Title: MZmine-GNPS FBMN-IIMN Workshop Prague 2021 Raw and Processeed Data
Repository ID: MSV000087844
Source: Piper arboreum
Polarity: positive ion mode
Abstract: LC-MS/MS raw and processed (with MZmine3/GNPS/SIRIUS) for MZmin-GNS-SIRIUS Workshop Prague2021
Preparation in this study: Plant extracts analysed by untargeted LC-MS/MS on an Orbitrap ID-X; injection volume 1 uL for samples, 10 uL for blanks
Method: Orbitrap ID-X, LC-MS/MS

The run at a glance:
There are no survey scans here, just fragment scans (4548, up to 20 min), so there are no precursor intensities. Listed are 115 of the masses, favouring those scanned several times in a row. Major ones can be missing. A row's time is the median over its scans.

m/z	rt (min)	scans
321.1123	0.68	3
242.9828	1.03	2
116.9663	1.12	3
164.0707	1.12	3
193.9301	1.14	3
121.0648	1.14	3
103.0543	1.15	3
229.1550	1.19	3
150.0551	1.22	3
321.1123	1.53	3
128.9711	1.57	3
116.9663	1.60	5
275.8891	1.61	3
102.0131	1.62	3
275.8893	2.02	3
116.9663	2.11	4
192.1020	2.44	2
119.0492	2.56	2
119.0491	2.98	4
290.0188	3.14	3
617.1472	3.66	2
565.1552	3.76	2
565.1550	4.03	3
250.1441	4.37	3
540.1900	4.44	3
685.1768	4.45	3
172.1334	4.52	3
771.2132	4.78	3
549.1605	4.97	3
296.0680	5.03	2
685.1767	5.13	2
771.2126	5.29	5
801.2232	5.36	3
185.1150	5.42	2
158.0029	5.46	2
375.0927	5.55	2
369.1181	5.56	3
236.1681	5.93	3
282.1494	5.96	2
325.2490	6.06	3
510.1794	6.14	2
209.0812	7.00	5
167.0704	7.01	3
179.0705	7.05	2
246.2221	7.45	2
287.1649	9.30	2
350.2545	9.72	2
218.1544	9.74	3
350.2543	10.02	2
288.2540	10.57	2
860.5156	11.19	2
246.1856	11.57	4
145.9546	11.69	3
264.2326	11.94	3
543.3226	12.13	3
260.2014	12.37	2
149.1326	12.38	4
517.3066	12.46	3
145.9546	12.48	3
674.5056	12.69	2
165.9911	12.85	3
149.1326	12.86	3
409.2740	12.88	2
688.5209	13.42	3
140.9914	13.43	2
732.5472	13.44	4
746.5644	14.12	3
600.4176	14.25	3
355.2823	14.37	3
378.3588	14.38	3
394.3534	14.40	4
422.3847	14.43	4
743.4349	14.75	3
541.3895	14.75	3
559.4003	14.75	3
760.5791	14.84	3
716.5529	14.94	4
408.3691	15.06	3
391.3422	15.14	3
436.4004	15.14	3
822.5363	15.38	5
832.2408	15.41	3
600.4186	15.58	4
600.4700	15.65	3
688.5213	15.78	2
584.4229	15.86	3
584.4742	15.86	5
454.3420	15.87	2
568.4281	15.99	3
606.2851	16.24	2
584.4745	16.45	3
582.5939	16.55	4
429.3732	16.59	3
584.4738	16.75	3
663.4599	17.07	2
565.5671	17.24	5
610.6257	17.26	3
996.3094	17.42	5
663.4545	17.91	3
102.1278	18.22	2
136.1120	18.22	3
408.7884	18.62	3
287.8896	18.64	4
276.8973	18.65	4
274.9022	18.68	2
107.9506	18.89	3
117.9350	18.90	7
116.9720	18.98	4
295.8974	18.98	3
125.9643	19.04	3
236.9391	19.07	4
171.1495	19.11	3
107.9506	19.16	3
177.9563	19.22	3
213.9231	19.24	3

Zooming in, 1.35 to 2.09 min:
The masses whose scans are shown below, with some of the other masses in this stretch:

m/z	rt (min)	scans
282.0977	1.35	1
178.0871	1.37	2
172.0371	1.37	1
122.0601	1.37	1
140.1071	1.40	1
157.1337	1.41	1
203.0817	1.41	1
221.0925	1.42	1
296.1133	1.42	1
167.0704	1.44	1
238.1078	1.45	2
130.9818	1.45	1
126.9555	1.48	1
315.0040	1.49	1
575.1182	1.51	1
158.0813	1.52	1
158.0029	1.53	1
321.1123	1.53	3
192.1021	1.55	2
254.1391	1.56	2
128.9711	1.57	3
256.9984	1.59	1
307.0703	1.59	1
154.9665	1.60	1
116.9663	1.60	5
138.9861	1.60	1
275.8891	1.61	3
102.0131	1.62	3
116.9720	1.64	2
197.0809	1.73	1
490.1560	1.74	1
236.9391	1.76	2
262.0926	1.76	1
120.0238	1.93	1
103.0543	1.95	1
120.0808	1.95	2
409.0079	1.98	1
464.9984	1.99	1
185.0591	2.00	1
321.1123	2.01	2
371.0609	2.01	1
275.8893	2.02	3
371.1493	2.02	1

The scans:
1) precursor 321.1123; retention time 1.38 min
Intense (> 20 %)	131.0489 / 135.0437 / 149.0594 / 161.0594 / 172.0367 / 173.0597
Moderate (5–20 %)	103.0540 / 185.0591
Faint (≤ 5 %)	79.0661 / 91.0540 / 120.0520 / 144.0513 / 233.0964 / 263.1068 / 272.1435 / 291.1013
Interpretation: The ion is C20H17O4+.
Annotated peaks:
- 103.0540: C8H7+
- 131.0489: C9H7O+ (loss of C11H10O3)
- 135.0437: C8H7O2+ (loss of C12H10O2)
- 149.0594: C9H9O2+ (loss of C11H8O2)
- 161.0594: C10H9O2+ (loss of C10H8O2)
- 173.0597: C11H9O2+ (loss of C9H8O2)
- 185.0591: C12H9O2+ (loss of C8H8O2)
- 233.0964: C17H13O+ (loss of C3H4O3)
- 263.1068: C18H15O2+ (loss of C2H2O2)
- 291.1013: C19H15O3+ (loss of CH2O)

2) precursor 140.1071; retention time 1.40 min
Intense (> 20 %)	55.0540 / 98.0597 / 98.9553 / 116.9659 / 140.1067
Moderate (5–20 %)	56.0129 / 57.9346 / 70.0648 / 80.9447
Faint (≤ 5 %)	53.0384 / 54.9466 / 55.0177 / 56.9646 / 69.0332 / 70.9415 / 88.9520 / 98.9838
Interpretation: The ion is C8H14NO+.
Annotated peaks:
- 55.0540: C4H7+ (loss of C4H7NO)
- 56.0129: C2H2NO+ (loss of C6H12)
- 70.0648: C4H8N+ (loss of C4H6O)
- 98.0597: C5H8NO+ (loss of C3H6)
- 140.1067: C8H14NO+ precursor

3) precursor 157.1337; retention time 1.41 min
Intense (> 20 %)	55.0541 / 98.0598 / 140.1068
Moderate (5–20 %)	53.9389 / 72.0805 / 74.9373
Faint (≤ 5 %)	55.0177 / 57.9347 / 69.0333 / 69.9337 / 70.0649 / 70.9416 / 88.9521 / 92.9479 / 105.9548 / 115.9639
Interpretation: C8H17N2O+; most likely C8H16N2O as [M+H]+. No structure assigned.
Chance of each structure for C8H16N2O [M+H]+:
- N-(4-aminobutyl)cyclopropanecarboxamide, NCCCCNC(=O)C1CC1 (in silico): 0.10
- N-(4-aminobutyl)but-2-enamide, CC=CC(=O)NCCCCN (in silico): 0.03
- 1-(4-aminobutyl)pyrrolidin-2-one, NCCCCN1CCCC1=O: 0.03
- not listed: 0.84
Annotated peaks:
- 55.0541: C4H7+ (loss of C4H10N2O)
- 72.0805: C4H10N+ (loss of C4H7NO)
- 98.0598: C5H8NO+ (loss of C3H9N)
- 140.1068: C8H14NO+ (loss of NH3)

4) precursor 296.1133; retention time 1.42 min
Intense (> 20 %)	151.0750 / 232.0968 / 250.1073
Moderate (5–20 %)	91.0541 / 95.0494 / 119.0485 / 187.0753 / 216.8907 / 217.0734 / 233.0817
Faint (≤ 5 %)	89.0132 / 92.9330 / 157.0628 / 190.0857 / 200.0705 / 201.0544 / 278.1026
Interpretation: C14H18NO6+; most likely C14H17NO6 as [M+H]+. No structure assigned.
Annotated peaks:
- 91.0541: C7H7+
- 95.0494: C6H7O+
- 119.0485: C8H7O+ (loss of C6H11NO5)
- 151.0750: C9H11O2+ (loss of C5H7NO4)
- 187.0753: C12H11O2+ (loss of C2H7NO4)
- 190.0857: C11H12NO2+ (loss of C3H6O4)
- 201.0544: C12H9O3+
- 217.0734: C12H11NO3+•
- 232.0968: C13H14NO3+ (loss of CH2O2 + H2O)
- 250.1073: C13H16NO4+ (loss of CH2O2)

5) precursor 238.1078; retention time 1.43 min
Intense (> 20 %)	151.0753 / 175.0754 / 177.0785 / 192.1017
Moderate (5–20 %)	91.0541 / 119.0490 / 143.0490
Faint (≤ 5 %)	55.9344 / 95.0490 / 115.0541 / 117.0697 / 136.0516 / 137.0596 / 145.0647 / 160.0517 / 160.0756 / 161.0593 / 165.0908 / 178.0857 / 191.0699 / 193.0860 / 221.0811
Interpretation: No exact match. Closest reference: 3-Methyl-L-phenylalanine, Cc1cccc(CC(N)C(=O)O)c1 ([M+H]+ 180.1019), shifted by +58.0055 (+C2H2O2). Ion C12H16NO4+, neutral C12H15NO4. Treat the relationship as a lead only.
Annotated peaks:
- 91.0541: C7H7+ (loss of C5H9NO4)
- 95.0490: C6H7O+ (loss of C6H9NO3)
- 115.0541: C9H7+ (loss of C3H9NO4)
- 117.0697: C9H9+ (loss of C3H7NO4)
- 137.0596: C8H9O2+ (loss of C4H7NO2)
- 145.0647: C10H9O+ (loss of C2H7NO3)
- 151.0753: C9H11O2+ (loss of C3H5NO2)
- 165.0908: C10H13O2+ (loss of C2H3NO2)
- 175.0754: C11H11O2+ (loss of CH5NO2)
- 177.0785: C10H11NO2+•
- 192.1017: C11H14NO2+ (loss of CH2O2)
- 221.0811: C12H13O4+ (loss of NH3)

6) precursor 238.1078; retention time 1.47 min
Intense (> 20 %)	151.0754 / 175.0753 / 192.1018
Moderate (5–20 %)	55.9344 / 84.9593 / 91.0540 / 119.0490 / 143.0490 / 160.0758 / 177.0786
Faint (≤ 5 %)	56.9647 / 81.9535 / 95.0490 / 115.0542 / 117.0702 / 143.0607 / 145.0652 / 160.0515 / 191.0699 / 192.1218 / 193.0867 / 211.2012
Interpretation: C12H16NO4+; most likely C12H15NO4 as [M+H]+. No structure assigned. Class: Tetrahydroisoquinolines.
Chance of each structure for C12H15NO4 [M+H]+:
- Salsoline-1-carboxylate, COc1cc2c(cc1O)CCNC2(C)C(=O)O: 0.33
- COc1cc(O)cc2c1C(C)NC(C(=O)O)C2: 0.10
- not listed: 0.57
Annotated peaks:
- 91.0540: C7H7+ (loss of C5H9NO4)
- 115.0542: C9H7+ (loss of C3H9NO4)
- 119.0490: C8H7O+ (loss of C4H9NO3)
- 143.0490: C10H7O+
- 151.0754: C9H11O2+ (loss of C3H5NO2)
- 160.0758: C10H10NO+ (loss of C2H6O3)
- 175.0753: C11H11O2+ (loss of CH5NO2)
- 177.0786: C10H11NO2+•
- 192.1018: C11H14NO2+ (loss of CH2O2)

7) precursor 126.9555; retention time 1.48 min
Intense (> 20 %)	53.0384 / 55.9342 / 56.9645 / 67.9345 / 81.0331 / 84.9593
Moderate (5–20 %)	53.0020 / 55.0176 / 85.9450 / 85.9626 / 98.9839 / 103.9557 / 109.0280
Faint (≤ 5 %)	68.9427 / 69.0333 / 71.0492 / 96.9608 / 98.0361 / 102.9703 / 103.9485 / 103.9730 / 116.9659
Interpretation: Likely inorganic or metal-containing ion. This scan alone may not settle the call.

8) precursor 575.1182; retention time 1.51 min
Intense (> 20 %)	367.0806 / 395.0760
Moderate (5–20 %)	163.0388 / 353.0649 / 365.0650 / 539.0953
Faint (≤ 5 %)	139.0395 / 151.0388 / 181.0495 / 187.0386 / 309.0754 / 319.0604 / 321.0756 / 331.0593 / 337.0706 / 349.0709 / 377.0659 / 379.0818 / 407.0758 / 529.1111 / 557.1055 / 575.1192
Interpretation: C30H23O12+; most likely C30H22O12 as [M+H]+. No structure assigned.
Annotated peaks:
- 163.0388: C9H7O3+
- 181.0495: C9H9O4+
- 337.0706: C19H13O6+
- 353.0649: C19H13O7+
- 365.0650: C20H13O7+
- 367.0806: C20H15O7+
- 395.0760: C21H15O8+ (loss of C9H8O4)
- 539.0953: C30H19O10+ (loss of 2 H2O)
- 575.1192: C30H23O12+ precursor

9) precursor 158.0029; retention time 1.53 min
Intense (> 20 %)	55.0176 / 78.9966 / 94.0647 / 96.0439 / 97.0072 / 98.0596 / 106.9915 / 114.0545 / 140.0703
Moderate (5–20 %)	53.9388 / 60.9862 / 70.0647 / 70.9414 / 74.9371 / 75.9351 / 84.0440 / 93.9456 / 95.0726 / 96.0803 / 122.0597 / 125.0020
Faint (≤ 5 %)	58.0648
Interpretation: Small ions: 55.0176 C3H3O+. No confident formula. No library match.

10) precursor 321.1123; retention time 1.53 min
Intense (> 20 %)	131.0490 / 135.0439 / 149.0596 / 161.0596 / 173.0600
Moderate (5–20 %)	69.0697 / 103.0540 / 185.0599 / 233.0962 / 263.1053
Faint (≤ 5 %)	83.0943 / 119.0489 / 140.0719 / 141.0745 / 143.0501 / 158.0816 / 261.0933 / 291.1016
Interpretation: The ion is C20H17O4+.
Annotated peaks:
- 69.0697: C5H9+
- 103.0540: C8H7+
- 131.0490: C9H7O+ (loss of C11H10O3)
- 135.0439: C8H7O2+ (loss of C12H10O2)
- 149.0596: C9H9O2+ (loss of C11H8O2)
- 161.0596: C10H9O2+ (loss of C10H8O2)
- 173.0600: C11H9O2+ (loss of C9H8O2)
- 185.0599: C12H9O2+ (loss of C8H8O2)
- 233.0962: C17H13O+ (loss of C3H4O3)
- 263.1053: C18H15O2+ (loss of C2H2O2)
- 291.1016: C19H15O3+ (loss of CH2O)

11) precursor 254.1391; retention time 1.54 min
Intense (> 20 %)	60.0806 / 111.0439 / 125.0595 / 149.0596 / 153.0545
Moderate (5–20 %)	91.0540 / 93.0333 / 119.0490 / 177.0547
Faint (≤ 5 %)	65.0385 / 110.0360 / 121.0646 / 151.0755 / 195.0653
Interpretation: The ion is C13H20NO4+.
Annotated peaks:
- 60.0806: C3H10N+ (loss of C10H10O4)
- 91.0540: C7H7+ (loss of C6H13NO4)
- 93.0333: C6H5O+ (loss of C7H15NO3)
- 111.0439: C6H7O2+ (loss of C7H13NO2)
- 119.0490: C8H7O+ (loss of C5H13NO3)
- 125.0595: C7H9O2+ (loss of C6H11NO2)
- 149.0596: C9H9O2+ (loss of C4H11NO2)
- 153.0545: C8H9O3+ (loss of C5H11NO)
- 177.0547: C10H9O3+

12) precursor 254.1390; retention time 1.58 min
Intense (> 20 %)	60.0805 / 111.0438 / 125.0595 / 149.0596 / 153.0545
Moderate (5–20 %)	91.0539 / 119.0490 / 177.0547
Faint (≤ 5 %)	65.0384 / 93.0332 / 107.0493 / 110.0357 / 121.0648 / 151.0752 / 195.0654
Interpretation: The ion is C13H20NO4+. Class: Carboxylic acids and derivatives.
Annotated peaks:
- 60.0805: C3H10N+ (loss of C10H10O4)
- 91.0539: C7H7+ (loss of C6H13NO4)
- 111.0438: C6H7O2+ (loss of C7H13NO2)
- 119.0490: C8H7O+ (loss of C5H13NO3)
- 125.0595: C7H9O2+ (loss of C6H11NO2)
- 149.0596: C9H9O2+ (loss of C4H11NO2)
- 153.0545: C8H9O3+ (loss of C5H11NO)
- 177.0547: C10H9O3+

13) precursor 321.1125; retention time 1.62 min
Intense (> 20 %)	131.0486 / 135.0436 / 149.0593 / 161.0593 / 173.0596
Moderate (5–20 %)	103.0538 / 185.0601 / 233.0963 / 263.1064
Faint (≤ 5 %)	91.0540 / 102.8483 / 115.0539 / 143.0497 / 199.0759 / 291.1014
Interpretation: The ion is C20H17O4+.
Annotated peaks:
- 103.0538: C8H7+
- 131.0486: C9H7O+ (loss of C11H10O3)
- 135.0436: C8H7O2+ (loss of C12H10O2)
- 143.0497: C10H7O+ (loss of C10H10O3)
- 149.0593: C9H9O2+ (loss of C11H8O2)
- 161.0593: C10H9O2+ (loss of C10H8O2)
- 173.0596: C11H9O2+ (loss of C9H8O2)
- 185.0601: C12H9O2+ (loss of C8H8O2)
- 233.0963: C17H13O+ (loss of C3H4O3)
- 263.1064: C18H15O2+ (loss of C2H2O2)

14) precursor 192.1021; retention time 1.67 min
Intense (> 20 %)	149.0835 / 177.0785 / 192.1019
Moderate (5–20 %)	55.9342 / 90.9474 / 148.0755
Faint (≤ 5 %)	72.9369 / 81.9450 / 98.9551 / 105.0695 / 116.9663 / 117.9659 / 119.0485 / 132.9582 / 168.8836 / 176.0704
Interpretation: The ion is C11H14NO2+.
Annotated peaks:
- 148.0755: C9H10NO+ (loss of C2H4O)
- 149.0835: C9H11NO+•
- 177.0785: C10H11NO2+•
- 192.1019: C11H14NO2+ precursor

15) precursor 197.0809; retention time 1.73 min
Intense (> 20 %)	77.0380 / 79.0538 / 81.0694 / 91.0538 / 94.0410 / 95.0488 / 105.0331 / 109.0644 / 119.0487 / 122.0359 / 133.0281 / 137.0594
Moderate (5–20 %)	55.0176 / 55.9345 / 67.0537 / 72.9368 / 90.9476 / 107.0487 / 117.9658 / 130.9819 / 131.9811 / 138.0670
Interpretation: C10H13O4+; most likely C10H12O4 as [M+H]+. No structure assigned.
Chance of each structure for C10H12O4 [M+H]+:
- 4-[(E)-2-hydroxyethenyl]-2,6-dimethoxyphenol, COc1cc(C=CO)cc(OC)c1O: 0.12
- not listed: 0.88
Annotated peaks:
- 55.0176: C3H3O+ (loss of C7H10O3)
- 67.0537: C5H7+ (loss of C5H6O4)
- 77.0380: C6H5+ (loss of C4H8O4)
- 79.0538: C6H7+ (loss of C4H6O4)
- 81.0694: C6H9+ (loss of C4H4O4)
- 91.0538: C7H7+ (loss of C3H6O4)
- 94.0410: C6H6O+•
- 95.0488: C6H7O+ (loss of C4H6O3)
- 105.0331: C7H5O+ (loss of C3H8O3)
- 107.0487: C7H7O+ (loss of C3H6O3)
- 109.0644: C7H9O+ (loss of C3H4O3)
- 119.0487: C8H7O+ (loss of C2H6O3)
- 122.0359: C7H6O2+•
- 133.0281: C8H5O2+
- 137.0594: C8H9O2+ (loss of C2H4O2)

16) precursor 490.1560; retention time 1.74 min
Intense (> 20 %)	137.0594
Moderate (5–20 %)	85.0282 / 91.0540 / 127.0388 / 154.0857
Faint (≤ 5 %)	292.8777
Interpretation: Best formula C20H24O13 as [M+NH4]+; not identified further.
Annotated peaks:
- 85.0282: C4H5O2+
- 91.0540: C7H7+
- 127.0388: C6H7O3+
- 137.0594: C8H9O2+
- 154.0857: C8H12NO2+

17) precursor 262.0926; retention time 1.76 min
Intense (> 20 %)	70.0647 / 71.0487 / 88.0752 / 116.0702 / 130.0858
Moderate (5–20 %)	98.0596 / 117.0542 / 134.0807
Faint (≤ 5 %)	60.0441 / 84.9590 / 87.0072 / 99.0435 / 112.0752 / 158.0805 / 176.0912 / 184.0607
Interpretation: The ion is C10H16NO7+. Class: Carboxylic acids and derivatives.
Annotated peaks:
- 70.0647: C4H8N+ (loss of C6H8O7)
- 71.0487: C4H7O+ (loss of C6H9NO6)
- 88.0752: C4H10NO+ (loss of C6H6O6)
- 98.0596: C5H8NO+ (loss of C5H8O6)
- 116.0702: C5H10NO2+ (loss of C5H6O5)
- 117.0542: C5H9O3+ (loss of C5H7NO4)
- 130.0858: C6H12NO2+ (loss of C4H4O5)
- 134.0807: C5H12NO3+ (loss of C5H4O4)

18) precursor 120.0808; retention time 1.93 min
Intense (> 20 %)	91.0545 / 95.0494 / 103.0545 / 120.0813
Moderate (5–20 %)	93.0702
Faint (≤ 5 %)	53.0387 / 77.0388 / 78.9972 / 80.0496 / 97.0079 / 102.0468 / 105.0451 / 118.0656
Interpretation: The ion is C8H10N+.
Annotated peaks:
- 91.0545: C7H7+ (loss of CH3N)
- 93.0702: C7H9+ (loss of HCN)
- 103.0545: C8H7+ (loss of NH3)
- 120.0813: C8H10N+ precursor

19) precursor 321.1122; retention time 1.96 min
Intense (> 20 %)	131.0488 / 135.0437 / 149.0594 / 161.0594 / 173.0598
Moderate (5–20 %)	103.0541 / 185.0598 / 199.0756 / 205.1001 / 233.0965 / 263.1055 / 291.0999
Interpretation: The ion is C20H17O4+.
Annotated peaks:
- 103.0541: C8H7+
- 131.0488: C9H7O+ (loss of C11H10O3)
- 135.0437: C8H7O2+ (loss of C12H10O2)
- 149.0594: C9H9O2+ (loss of C11H8O2)
- 161.0594: C10H9O2+ (loss of C10H8O2)
- 173.0598: C11H9O2+ (loss of C9H8O2)
- 185.0598: C12H9O2+ (loss of C8H8O2)
- 199.0756: C13H11O2+ (loss of C7H6O2)
- 205.1001: C16H13+ (loss of C4H4O4)
- 263.1055: C18H15O2+ (loss of C2H2O2)
- 291.0999: C19H15O3+ (loss of CH2O)

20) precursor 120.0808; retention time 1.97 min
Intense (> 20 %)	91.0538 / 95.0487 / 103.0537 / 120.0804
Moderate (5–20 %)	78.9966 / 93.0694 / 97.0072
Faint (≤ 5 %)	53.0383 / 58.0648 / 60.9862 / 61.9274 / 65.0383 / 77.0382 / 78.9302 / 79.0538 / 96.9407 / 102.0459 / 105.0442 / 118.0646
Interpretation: The ion is C8H10N+.
Annotated peaks:
- 91.0538: C7H7+ (loss of CH3N)
- 93.0694: C7H9+ (loss of HCN)
- 103.0537: C8H7+ (loss of NH3)
- 120.0804: C8H10N+ precursor

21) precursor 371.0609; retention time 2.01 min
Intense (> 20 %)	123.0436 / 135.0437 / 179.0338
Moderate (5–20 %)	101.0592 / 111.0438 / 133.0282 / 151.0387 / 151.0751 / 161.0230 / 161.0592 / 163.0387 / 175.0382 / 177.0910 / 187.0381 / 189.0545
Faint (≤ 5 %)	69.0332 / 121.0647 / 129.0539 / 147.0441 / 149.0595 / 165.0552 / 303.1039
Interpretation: C15H15O11+; most likely C15H14O11 as [M+H]+. No structure assigned.
Annotated peaks:
- 101.0592: C5H9O2+
- 111.0438: C6H7O2+
- 123.0436: C7H7O2+
- 129.0539: C6H9O3+
- 133.0282: C8H5O2+
- 135.0437: C8H7O2+
- 147.0441: C9H7O2+
- 149.0595: C9H9O2+
- 151.0387: C8H7O3+
- 151.0751: C9H11O2+
- 161.0230: C9H5O3+
- 161.0592: C10H9O2+
- 163.0387: C9H7O3+
- 175.0382: C10H7O3+ (loss of C5H8O8)
- 177.0910: C11H13O2+ (loss of C4H2O9)
- 179.0338: C9H7O4+ (loss of C6H8O7)
- 187.0381: C11H7O3+ (loss of C4H8O8)
- 189.0545: C11H9O3+ (loss of C4H6O8)

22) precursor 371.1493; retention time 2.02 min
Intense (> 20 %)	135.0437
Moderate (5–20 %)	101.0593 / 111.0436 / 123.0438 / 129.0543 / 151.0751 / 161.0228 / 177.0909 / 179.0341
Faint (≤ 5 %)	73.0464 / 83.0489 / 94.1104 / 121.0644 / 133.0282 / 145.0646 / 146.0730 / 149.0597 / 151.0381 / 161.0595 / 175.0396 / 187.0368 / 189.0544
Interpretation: The ion is C21H23O6+.
Annotated peaks:
- 101.0593: C5H9O2+
- 111.0436: C6H7O2+
- 121.0644: C8H9O+
- 123.0438: C7H7O2+
- 129.0543: C6H9O3+
- 135.0437: C8H7O2+
- 149.0597: C9H9O2+
- 151.0751: C9H11O2+
- 161.0228: C9H5O3+
- 177.0909: C11H13O2+ (loss of C10H10O4)
- 179.0341: C9H7O4+ (loss of C12H16O2)

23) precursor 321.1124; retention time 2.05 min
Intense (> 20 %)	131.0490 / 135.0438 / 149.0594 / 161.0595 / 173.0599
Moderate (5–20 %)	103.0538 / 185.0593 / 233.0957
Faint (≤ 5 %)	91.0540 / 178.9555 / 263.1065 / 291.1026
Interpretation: The ion is C20H17O4+.
Annotated peaks:
- 91.0540: C7H7+
- 103.0538: C8H7+
- 131.0490: C9H7O+ (loss of C11H10O3)
- 135.0438: C8H7O2+ (loss of C12H10O2)
- 149.0594: C9H9O2+ (loss of C11H8O2)
- 161.0595: C10H9O2+ (loss of C10H8O2)
- 173.0599: C11H9O2+ (loss of C9H8O2)
- 185.0593: C12H9O2+ (loss of C8H8O2)
- 233.0957: C17H13O+ (loss of C3H4O3)
- 263.1065: C18H15O2+ (loss of C2H2O2)

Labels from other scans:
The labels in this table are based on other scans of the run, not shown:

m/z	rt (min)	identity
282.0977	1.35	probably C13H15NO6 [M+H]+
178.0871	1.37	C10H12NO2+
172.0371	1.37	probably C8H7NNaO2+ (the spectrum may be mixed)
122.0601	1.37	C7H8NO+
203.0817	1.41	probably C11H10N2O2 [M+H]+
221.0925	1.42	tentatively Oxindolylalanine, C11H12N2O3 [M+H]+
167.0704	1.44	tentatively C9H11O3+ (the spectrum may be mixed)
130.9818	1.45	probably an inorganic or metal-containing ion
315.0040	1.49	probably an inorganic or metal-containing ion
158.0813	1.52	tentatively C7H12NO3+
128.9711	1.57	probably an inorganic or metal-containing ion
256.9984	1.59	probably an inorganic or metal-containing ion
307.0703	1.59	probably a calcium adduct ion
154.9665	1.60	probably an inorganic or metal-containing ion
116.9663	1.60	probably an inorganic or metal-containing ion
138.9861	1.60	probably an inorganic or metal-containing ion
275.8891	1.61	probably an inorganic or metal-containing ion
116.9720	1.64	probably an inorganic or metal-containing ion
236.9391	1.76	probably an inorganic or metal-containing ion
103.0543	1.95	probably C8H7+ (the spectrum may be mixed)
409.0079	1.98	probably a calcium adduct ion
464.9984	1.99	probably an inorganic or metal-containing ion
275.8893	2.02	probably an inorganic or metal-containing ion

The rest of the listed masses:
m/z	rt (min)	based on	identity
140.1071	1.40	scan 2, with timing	probably [M+H-NH3]+ of the molecule that gives 157.1337 (C8H16N2O)
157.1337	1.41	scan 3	probably C8H16N2O [M+H]+
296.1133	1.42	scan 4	probably C14H17NO6 [M+H]+
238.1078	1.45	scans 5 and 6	probably C12H15NO4 [M+H]+
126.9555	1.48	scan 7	probably an inorganic or metal-containing ion
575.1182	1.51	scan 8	probably C30H22O12 [M+H]+
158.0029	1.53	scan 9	no label
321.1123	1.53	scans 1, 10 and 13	C20H17O4+
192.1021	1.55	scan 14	C11H14NO2+
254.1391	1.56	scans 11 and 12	C13H20NO4+
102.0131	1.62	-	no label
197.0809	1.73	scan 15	probably C10H12O4 [M+H]+
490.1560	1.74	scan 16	probably C20H24O13 [M+NH4]+
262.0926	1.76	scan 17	C10H16NO7+
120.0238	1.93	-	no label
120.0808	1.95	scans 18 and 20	C8H10N+
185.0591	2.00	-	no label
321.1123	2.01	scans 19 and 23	C20H17O4+
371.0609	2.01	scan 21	probably C15H14O11 [M+H]+
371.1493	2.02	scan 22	C21H23O6+

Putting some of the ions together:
- At 1.41 min, 2 masses probably come from one molecule, C8H16N2O: 157.1337 [M+H]+ and 140.1071 [M+H-NH3]+.